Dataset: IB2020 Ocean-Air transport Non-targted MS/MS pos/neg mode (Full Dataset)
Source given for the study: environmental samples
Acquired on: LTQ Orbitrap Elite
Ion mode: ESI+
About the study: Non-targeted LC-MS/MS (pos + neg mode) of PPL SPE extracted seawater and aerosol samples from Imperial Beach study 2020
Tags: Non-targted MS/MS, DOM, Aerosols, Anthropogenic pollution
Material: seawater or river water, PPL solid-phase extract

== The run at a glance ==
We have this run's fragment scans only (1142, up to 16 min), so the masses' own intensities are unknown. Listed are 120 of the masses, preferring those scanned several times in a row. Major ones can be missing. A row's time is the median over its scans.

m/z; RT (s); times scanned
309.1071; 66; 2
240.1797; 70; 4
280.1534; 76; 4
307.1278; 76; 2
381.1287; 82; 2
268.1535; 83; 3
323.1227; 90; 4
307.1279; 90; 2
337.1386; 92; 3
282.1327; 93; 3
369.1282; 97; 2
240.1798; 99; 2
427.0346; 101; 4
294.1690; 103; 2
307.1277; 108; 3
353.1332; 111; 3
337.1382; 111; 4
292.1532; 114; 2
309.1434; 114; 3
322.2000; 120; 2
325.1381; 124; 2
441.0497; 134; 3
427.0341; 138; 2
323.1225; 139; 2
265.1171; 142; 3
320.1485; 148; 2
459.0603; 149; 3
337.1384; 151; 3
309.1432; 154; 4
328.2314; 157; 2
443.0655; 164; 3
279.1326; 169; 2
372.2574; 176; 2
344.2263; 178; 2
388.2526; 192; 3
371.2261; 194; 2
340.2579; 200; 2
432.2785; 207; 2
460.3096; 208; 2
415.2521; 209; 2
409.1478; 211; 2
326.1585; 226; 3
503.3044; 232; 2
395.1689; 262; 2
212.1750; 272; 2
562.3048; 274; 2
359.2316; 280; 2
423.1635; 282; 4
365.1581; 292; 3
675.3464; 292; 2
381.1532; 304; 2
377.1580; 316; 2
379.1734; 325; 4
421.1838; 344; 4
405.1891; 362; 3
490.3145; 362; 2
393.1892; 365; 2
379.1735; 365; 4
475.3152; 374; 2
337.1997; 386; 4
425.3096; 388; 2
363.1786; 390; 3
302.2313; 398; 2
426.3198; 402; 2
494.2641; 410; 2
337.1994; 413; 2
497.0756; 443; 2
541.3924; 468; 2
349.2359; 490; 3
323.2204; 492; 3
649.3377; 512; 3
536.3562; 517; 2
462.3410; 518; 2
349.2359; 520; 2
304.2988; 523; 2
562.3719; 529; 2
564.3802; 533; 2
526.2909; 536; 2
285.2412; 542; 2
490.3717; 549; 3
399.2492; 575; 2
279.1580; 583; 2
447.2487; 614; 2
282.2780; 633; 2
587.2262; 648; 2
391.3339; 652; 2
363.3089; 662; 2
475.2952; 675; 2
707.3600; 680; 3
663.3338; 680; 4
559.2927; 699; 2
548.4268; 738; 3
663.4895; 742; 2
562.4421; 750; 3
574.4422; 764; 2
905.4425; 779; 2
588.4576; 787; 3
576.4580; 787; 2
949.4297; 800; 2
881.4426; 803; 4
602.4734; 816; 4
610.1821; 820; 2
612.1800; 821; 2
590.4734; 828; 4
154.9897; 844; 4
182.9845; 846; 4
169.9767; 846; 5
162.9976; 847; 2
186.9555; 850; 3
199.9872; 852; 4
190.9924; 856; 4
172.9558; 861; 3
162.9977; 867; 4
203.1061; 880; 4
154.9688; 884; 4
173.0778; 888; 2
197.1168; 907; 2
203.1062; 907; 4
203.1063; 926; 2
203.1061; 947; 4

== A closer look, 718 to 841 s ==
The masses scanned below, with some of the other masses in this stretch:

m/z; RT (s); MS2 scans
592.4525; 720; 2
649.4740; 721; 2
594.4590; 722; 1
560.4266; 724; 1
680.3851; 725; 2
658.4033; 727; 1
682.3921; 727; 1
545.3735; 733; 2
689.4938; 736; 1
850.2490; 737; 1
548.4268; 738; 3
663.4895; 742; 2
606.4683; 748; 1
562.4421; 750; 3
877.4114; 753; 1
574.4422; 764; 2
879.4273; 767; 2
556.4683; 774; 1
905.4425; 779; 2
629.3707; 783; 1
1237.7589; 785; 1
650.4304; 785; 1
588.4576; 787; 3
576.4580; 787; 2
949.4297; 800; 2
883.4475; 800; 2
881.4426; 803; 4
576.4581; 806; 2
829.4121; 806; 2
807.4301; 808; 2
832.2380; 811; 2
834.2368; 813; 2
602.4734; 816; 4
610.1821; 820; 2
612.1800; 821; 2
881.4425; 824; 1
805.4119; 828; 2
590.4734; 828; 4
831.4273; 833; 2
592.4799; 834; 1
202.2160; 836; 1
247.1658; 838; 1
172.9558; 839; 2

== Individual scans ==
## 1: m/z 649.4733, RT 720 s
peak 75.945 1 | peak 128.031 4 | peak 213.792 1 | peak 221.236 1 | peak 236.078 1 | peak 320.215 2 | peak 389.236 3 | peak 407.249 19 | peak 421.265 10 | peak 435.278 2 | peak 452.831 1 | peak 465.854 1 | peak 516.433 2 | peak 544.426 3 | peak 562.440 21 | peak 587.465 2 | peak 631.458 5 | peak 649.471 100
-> Likely formula C35H66N2O7 ([M+Na]+, ion C35H66N2NaO7+).
Annotated peaks:
128.031 = C3H7NNaO3+
407.249 = C20H36N2NaO5+
421.265 = C21H38N2NaO5+
562.440 = C32H61NNaO5+ loss of C3H5NO2
649.471 = C35H66N2NaO7+ precursor
Chance of each structure for C35H66N2O7 [M+Na]+:
NAGlySer 14:0/16:0, CCCCCCCCCCCCCC(=O)OC(CCCCCCCC)CCCCCCC(=O)NCC(=O)NC(CO)C(=O)O 6%
CC(C)CCCCCCCCCCCC(=O)OC(CCCCCCCCCC(C)C)CC(=O)NCC(=O)NC(CO)C(=O)O (in silico) 6%
CCCCCCCCCCCCCCC(=O)OC(CCCCCCC)CCCCCCC(=O)NCC(=O)NC(CO)C(=O)O 5%
CC(C)CCCCCCCCCCC(=O)OC(CCCCCCCCCCC(C)C)CC(=O)NCC(=O)NC(CO)C(=O)O (in silico) 4%
none of these 79%

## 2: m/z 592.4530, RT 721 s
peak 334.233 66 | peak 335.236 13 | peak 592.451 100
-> Likely formula C33H63NO6 ([M+Na]+, ion C33H63NNaO6+).
Annotated peaks:
334.233 = C18H33NNaO3+
592.451 = C33H63NNaO6+ precursor
Chance of each structure for C33H63NO6 [M+Na]+:
CC(C)CCCCCCCCCCC(CC(=O)NCC(=O)O)OC(=O)CC(O)CCCCCCCCCC(C)C (in silico) 12%
COC(=O)CNC(=O)CC(CCCCCCCCCC(C)C)OC(=O)CC(O)CCCCCCCCCC(C)C (in silico) 5%
none of these 83%

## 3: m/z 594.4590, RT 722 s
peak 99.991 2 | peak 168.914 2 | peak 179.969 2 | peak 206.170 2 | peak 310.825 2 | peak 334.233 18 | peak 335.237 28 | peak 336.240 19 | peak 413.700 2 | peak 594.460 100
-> Ion formula probably C33H63NNaO6+. The selected precursor is its M+2 isotope peak.

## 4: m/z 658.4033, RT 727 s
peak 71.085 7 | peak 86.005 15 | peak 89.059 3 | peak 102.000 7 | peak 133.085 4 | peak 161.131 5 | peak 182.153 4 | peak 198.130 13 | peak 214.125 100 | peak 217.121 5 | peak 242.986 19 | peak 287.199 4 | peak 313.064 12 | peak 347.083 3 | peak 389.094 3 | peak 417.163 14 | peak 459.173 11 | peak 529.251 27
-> Small ions: 161.131 C12H17+, 71.085 C5H11+.

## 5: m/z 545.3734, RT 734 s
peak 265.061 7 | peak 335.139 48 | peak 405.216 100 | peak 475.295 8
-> Likely formula C33H53O4P ([M+H]+, ion C33H54O4P+).
Annotated peaks:
265.061 = C13H14O4P+
335.139 = C18H24O4P+
405.216 = C23H34O4P+
475.295 = C28H44O4P+ loss of C5H10
Chance of each structure for C33H53O4P [M+H]+:
CCC(C)(C)c1ccc(OP(=O)(OC)Oc2ccc(C(C)(C)CC)cc2C(C)(C)CC)c(C(C)(C)CC)c1 (in silico) 17%
none of these 83%

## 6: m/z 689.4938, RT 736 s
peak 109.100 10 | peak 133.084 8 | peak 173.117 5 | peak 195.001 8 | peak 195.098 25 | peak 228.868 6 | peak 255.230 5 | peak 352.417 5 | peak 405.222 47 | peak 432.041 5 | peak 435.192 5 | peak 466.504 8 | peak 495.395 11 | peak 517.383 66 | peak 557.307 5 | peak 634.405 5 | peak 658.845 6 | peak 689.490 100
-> Ion formula probably C39H70NaO8+.
Annotated peaks:
109.100 = C8H13+
195.098 = C9H16NaO3+
255.230 = C16H31O2+
405.222 = C21H34NaO6+
517.383 = C30H54NaO5+
689.490 = C39H70NaO8+ precursor

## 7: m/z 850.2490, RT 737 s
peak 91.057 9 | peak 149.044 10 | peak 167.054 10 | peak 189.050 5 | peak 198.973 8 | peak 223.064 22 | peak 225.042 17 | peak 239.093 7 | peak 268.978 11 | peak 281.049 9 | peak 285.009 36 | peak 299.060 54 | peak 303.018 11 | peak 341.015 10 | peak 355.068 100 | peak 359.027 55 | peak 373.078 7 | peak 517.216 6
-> Reads as siloxane background ion.

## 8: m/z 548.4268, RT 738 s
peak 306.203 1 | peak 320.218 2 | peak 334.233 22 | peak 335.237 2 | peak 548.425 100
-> Likely formula C31H59NO5 ([M+Na]+, ion C31H59NNaO5+). A better scan would help confirm this.
Annotated peaks:
306.203 = C16H29NNaO3+
320.218 = C17H31NNaO3+
334.233 = C18H33NNaO3+
548.425 = C31H59NNaO5+ precursor
Chance of each structure for C31H59NO5 [M+Na]+:
2-(8-tridecanoyloxyhexadecanoylamino)acetic acid, CCCCCCCCCCCCC(=O)OC(CCCCCCCC)CCCCCCC(=O)NCC(=O)O 6%
2-(8-tetradecanoyloxypentadecanoylamino)acetic acid, CCCCCCCCCCCCCC(=O)OC(CCCCCCC)CCCCCCC(=O)NCC(=O)O 3%
CCCCCCCCCCCCCC(CC(=O)NCC(=O)O)OC(=O)CCCCCCCCCCCC (in silico) 3%
none of these 88%

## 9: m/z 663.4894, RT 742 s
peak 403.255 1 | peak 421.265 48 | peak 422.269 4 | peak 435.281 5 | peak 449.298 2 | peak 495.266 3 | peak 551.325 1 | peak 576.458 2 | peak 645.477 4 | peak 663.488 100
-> [M+Na]+ of C36H68N2O7; a weak lead is Topostin D (D640), CCCCCCCCCCCCCC(CC(=O)NCC(=O)NC(CO)C(=O)O)OC(=O)CCCCCCCCCCCC(C)C or something close to it. Likely class: Carboxylic acids and derivatives.
Annotated peaks:
421.265 = C21H38N2NaO5+
435.281 = C22H40N2NaO5+
576.458 = C35H62NO5+
645.477 = C36H66N2NaO6+ loss of H2O
663.488 = C36H68N2NaO7+ precursor

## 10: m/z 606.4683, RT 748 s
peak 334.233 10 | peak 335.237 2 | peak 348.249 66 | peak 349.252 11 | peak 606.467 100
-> Ion formula probably C34H65NNaO6+.
Annotated peaks:
334.233 = C18H33NNaO3+
348.249 = C19H35NNaO3+
606.467 = C34H65NNaO6+ precursor

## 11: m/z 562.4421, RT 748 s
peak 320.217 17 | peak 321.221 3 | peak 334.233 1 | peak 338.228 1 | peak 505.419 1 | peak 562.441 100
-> Likely formula C32H61NO5 ([M+Na]+, ion C32H61NNaO5+).
Annotated peaks:
320.217 = C17H31NNaO3+
338.228 = C17H33NNaO4+
505.419 = C30H58NaO4+ loss of C2H3NO
562.441 = C32H61NNaO5+ precursor

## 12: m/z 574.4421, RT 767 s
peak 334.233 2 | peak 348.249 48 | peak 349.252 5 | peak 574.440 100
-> [M+Na]+ of C33H61NO5; a weak lead is CCCCC=CCCCCCCCC(=O)OC(CCCCCCCC)CCCCCCCC(=O)NCC(=O)O or something close to it. Likely class: Carboxylic acids and derivatives.
Annotated peaks:
334.233 = C18H33NNaO3+
348.249 = C19H35NNaO3+
574.440 = C33H61NNaO5+ precursor
Chance of each structure for C33H61NO5 [M+Na]+:
CCCCC=CCCCCCCCC(=O)OC(CCCCCCCC)CCCCCCCC(=O)NCC(=O)O 20%
CC(C)CCCCCCC=CCCC(=O)OC(CCCCCCCCCCCC(C)C)CC(=O)NCC(=O)O (in silico) 8%
none of these 72%

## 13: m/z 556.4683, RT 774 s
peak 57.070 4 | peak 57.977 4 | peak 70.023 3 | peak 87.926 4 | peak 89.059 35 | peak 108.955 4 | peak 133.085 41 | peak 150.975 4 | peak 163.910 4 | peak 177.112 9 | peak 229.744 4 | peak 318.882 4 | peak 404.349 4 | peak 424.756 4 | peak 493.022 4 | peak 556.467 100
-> Small ions: 133.085 C6H13O3+, 89.059 C4H9O2+, 57.070 C4H9+. Possible markers: 133.085 (polyethylene glycol unit), 89.059 (polyethylene glycol unit).

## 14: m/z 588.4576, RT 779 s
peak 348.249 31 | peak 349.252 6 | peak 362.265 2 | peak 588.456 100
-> Likely formula C34H63NO5 ([M+Na]+, ion C34H63NNaO5+). Likely class: Carboxylic acids and derivatives.
Annotated peaks:
348.249 = C19H35NNaO3+
362.265 = C20H37NNaO3+
588.456 = C34H63NNaO5+ precursor

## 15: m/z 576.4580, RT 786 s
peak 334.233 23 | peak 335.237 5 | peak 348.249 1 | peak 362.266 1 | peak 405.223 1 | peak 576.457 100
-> Likely formula C33H63NO5 ([M+Na]+, ion C33H63NNaO5+). Likely class: Carboxylic acids and derivatives.
Annotated peaks:
334.233 = C18H33NNaO3+
576.457 = C33H63NNaO5+ precursor
Chance of each structure for C33H63NO5 [M+Na]+:
Topostin B-553, CCCCCCCCCCCCCC(CC(=O)NCC(=O)O)OC(=O)CCCCCCCCCCCC(C)C 29%
NAGly 15:0/16:0, CCCCCCCCCCCCCCC(=O)OC(CCCCCCCC)CCCCCCC(=O)NCC(=O)O 26%
CC(C)CCCCCCCCCCCC(=O)OC(CCCCCCCCCCC(C)C)CC(=O)NCC(=O)O 8%
CC(C)CCCCCCCCCCCC(CC(=O)NCC(=O)O)OC(=O)CCCCCCCCCCC(C)C 5%
none of these 32%

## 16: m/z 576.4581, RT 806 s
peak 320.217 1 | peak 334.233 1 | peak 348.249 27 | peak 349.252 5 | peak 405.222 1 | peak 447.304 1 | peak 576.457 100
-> Likely formula C33H63NO5 ([M+Na]+, ion C33H63NNaO5+).
Annotated peaks:
348.249 = C19H35NNaO3+
576.457 = C33H63NNaO5+ precursor
Chance of each structure for C33H63NO5 [M+Na]+:
CC(C)CCCCCCCCCCCC(CC(=O)NCC(=O)O)OC(=O)CCCCCCCCCCC(C)C 19%
2-(9-tetradecanoyloxyheptadecanoylamino)acetic acid, CCCCCCCCCCCCCC(=O)OC(CCCCCCCC)CCCCCCCC(=O)NCC(=O)O 9%
CCCCCCCCCCCCCC(=O)OC(CCCCCCCCCCCC(C)C)CC(=O)NCC(=O)O 4%
none of these 68%

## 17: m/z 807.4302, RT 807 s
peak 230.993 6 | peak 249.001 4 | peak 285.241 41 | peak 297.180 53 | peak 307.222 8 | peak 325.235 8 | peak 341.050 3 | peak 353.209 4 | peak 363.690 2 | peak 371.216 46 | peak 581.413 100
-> A weak lead: SQDG 32:5, C41H68O12S, [M+Na]+.
Annotated peaks:
230.993 = C6H8NaO6S+
285.241 = C17H33O3+
297.180 = C18H26NaO2+
307.222 = C17H32NaO3+
325.235 = C19H33O4+
371.216 = C21H32NaO4+

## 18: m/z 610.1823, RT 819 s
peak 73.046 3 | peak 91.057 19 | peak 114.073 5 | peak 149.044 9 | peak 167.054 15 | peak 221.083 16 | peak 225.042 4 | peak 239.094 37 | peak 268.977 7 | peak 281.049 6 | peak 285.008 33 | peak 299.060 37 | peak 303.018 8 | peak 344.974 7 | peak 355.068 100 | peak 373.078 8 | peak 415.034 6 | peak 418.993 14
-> Reads as siloxane background ion.

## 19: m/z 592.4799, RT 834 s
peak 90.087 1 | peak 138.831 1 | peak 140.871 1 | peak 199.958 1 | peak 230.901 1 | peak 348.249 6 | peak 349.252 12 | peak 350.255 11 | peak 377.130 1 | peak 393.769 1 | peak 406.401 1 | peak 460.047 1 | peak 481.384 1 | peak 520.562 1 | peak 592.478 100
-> Ion formula probably C34H65NNaO5+. The selected precursor is its M+2 isotope peak.

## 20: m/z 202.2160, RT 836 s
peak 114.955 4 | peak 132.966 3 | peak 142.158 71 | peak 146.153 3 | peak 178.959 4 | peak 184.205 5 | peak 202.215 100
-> Likely formula C12H27NO ([M+H]+, ion C12H28NO+).
Annotated peaks:
142.158 = C9H20N+ loss of C3H8O
146.153 = C8H20NO+ loss of C4H8
184.205 = C12H26N+ loss of H2O
202.215 = C12H28NO+ precursor
Chance of each structure for C12H27NO [M+H]+:
4-(dibutylamino)butan-2-ol, CCCCN(CCCC)CCC(C)O (in silico) 16%
none of these 84%

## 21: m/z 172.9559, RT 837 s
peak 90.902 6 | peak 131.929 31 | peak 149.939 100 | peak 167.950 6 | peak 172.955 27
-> Reads as inorganic or metal-containing ion.

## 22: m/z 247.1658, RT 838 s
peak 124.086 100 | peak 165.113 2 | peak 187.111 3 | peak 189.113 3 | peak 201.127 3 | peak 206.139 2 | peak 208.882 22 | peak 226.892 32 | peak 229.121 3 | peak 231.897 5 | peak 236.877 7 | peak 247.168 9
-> Reads as inorganic or metal-containing ion. A better scan would help confirm this.

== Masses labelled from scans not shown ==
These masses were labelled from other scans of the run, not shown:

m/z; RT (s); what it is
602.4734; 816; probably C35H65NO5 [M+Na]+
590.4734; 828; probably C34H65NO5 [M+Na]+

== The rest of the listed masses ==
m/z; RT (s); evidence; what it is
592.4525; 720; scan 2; probably C33H63NO6 [M+Na]+
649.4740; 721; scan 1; probably C35H66N2O7 [M+Na]+
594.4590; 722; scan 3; perhaps an isotope peak of C33H63NNaO6+
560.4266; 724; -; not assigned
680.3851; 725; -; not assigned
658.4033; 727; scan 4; not assigned
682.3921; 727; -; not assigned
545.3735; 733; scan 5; probably C33H53O4P [M+H]+
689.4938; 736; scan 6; tentatively C39H70NaO8+
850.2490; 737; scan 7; probably a siloxane background ion
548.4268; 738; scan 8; probably C31H59NO5 [M+Na]+
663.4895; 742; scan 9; tentatively Topostin D (D640) or an isomer, C36H68N2O7 [M+Na]+
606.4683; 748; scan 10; tentatively C34H65NNaO6+
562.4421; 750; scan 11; probably C32H61NO5 [M+Na]+
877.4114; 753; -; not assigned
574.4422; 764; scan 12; tentatively CCCCC=CCCCCCCCC(=O)OC(CCCCCCCC)CCCCCCCC(=O)NCC(=O)O or an isomer, C33H61NO5 [M+Na]+
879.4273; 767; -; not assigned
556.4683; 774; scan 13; not assigned
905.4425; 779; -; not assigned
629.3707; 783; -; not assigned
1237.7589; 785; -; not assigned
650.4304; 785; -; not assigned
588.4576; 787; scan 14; probably C34H63NO5 [M+Na]+
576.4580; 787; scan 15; probably C33H63NO5 [M+Na]+
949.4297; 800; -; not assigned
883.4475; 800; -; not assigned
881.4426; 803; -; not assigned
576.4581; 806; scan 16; probably C33H63NO5 [M+Na]+
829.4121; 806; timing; probably [M+2Na-H]+ of the molecule that gives 807.4301 (tentatively SQDG 32:5)
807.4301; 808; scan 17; tentatively SQDG 32:5, C41H68O12S [M+Na]+
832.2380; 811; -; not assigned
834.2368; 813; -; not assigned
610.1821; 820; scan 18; probably a siloxane background ion
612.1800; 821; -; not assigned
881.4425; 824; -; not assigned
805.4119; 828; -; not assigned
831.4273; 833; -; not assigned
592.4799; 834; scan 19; perhaps an isotope peak of C34H65NNaO5+
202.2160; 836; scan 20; probably C12H27NO [M+H]+
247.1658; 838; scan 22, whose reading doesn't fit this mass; not assigned
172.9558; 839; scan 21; probably an inorganic or metal-containing ion

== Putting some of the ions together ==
- At 808 s, 2 masses probably come from one molecule, tentatively SQDG 32:5 (C41H68O12S): 807.4301 [M+Na]+ and 829.4121 [M+2Na-H]+.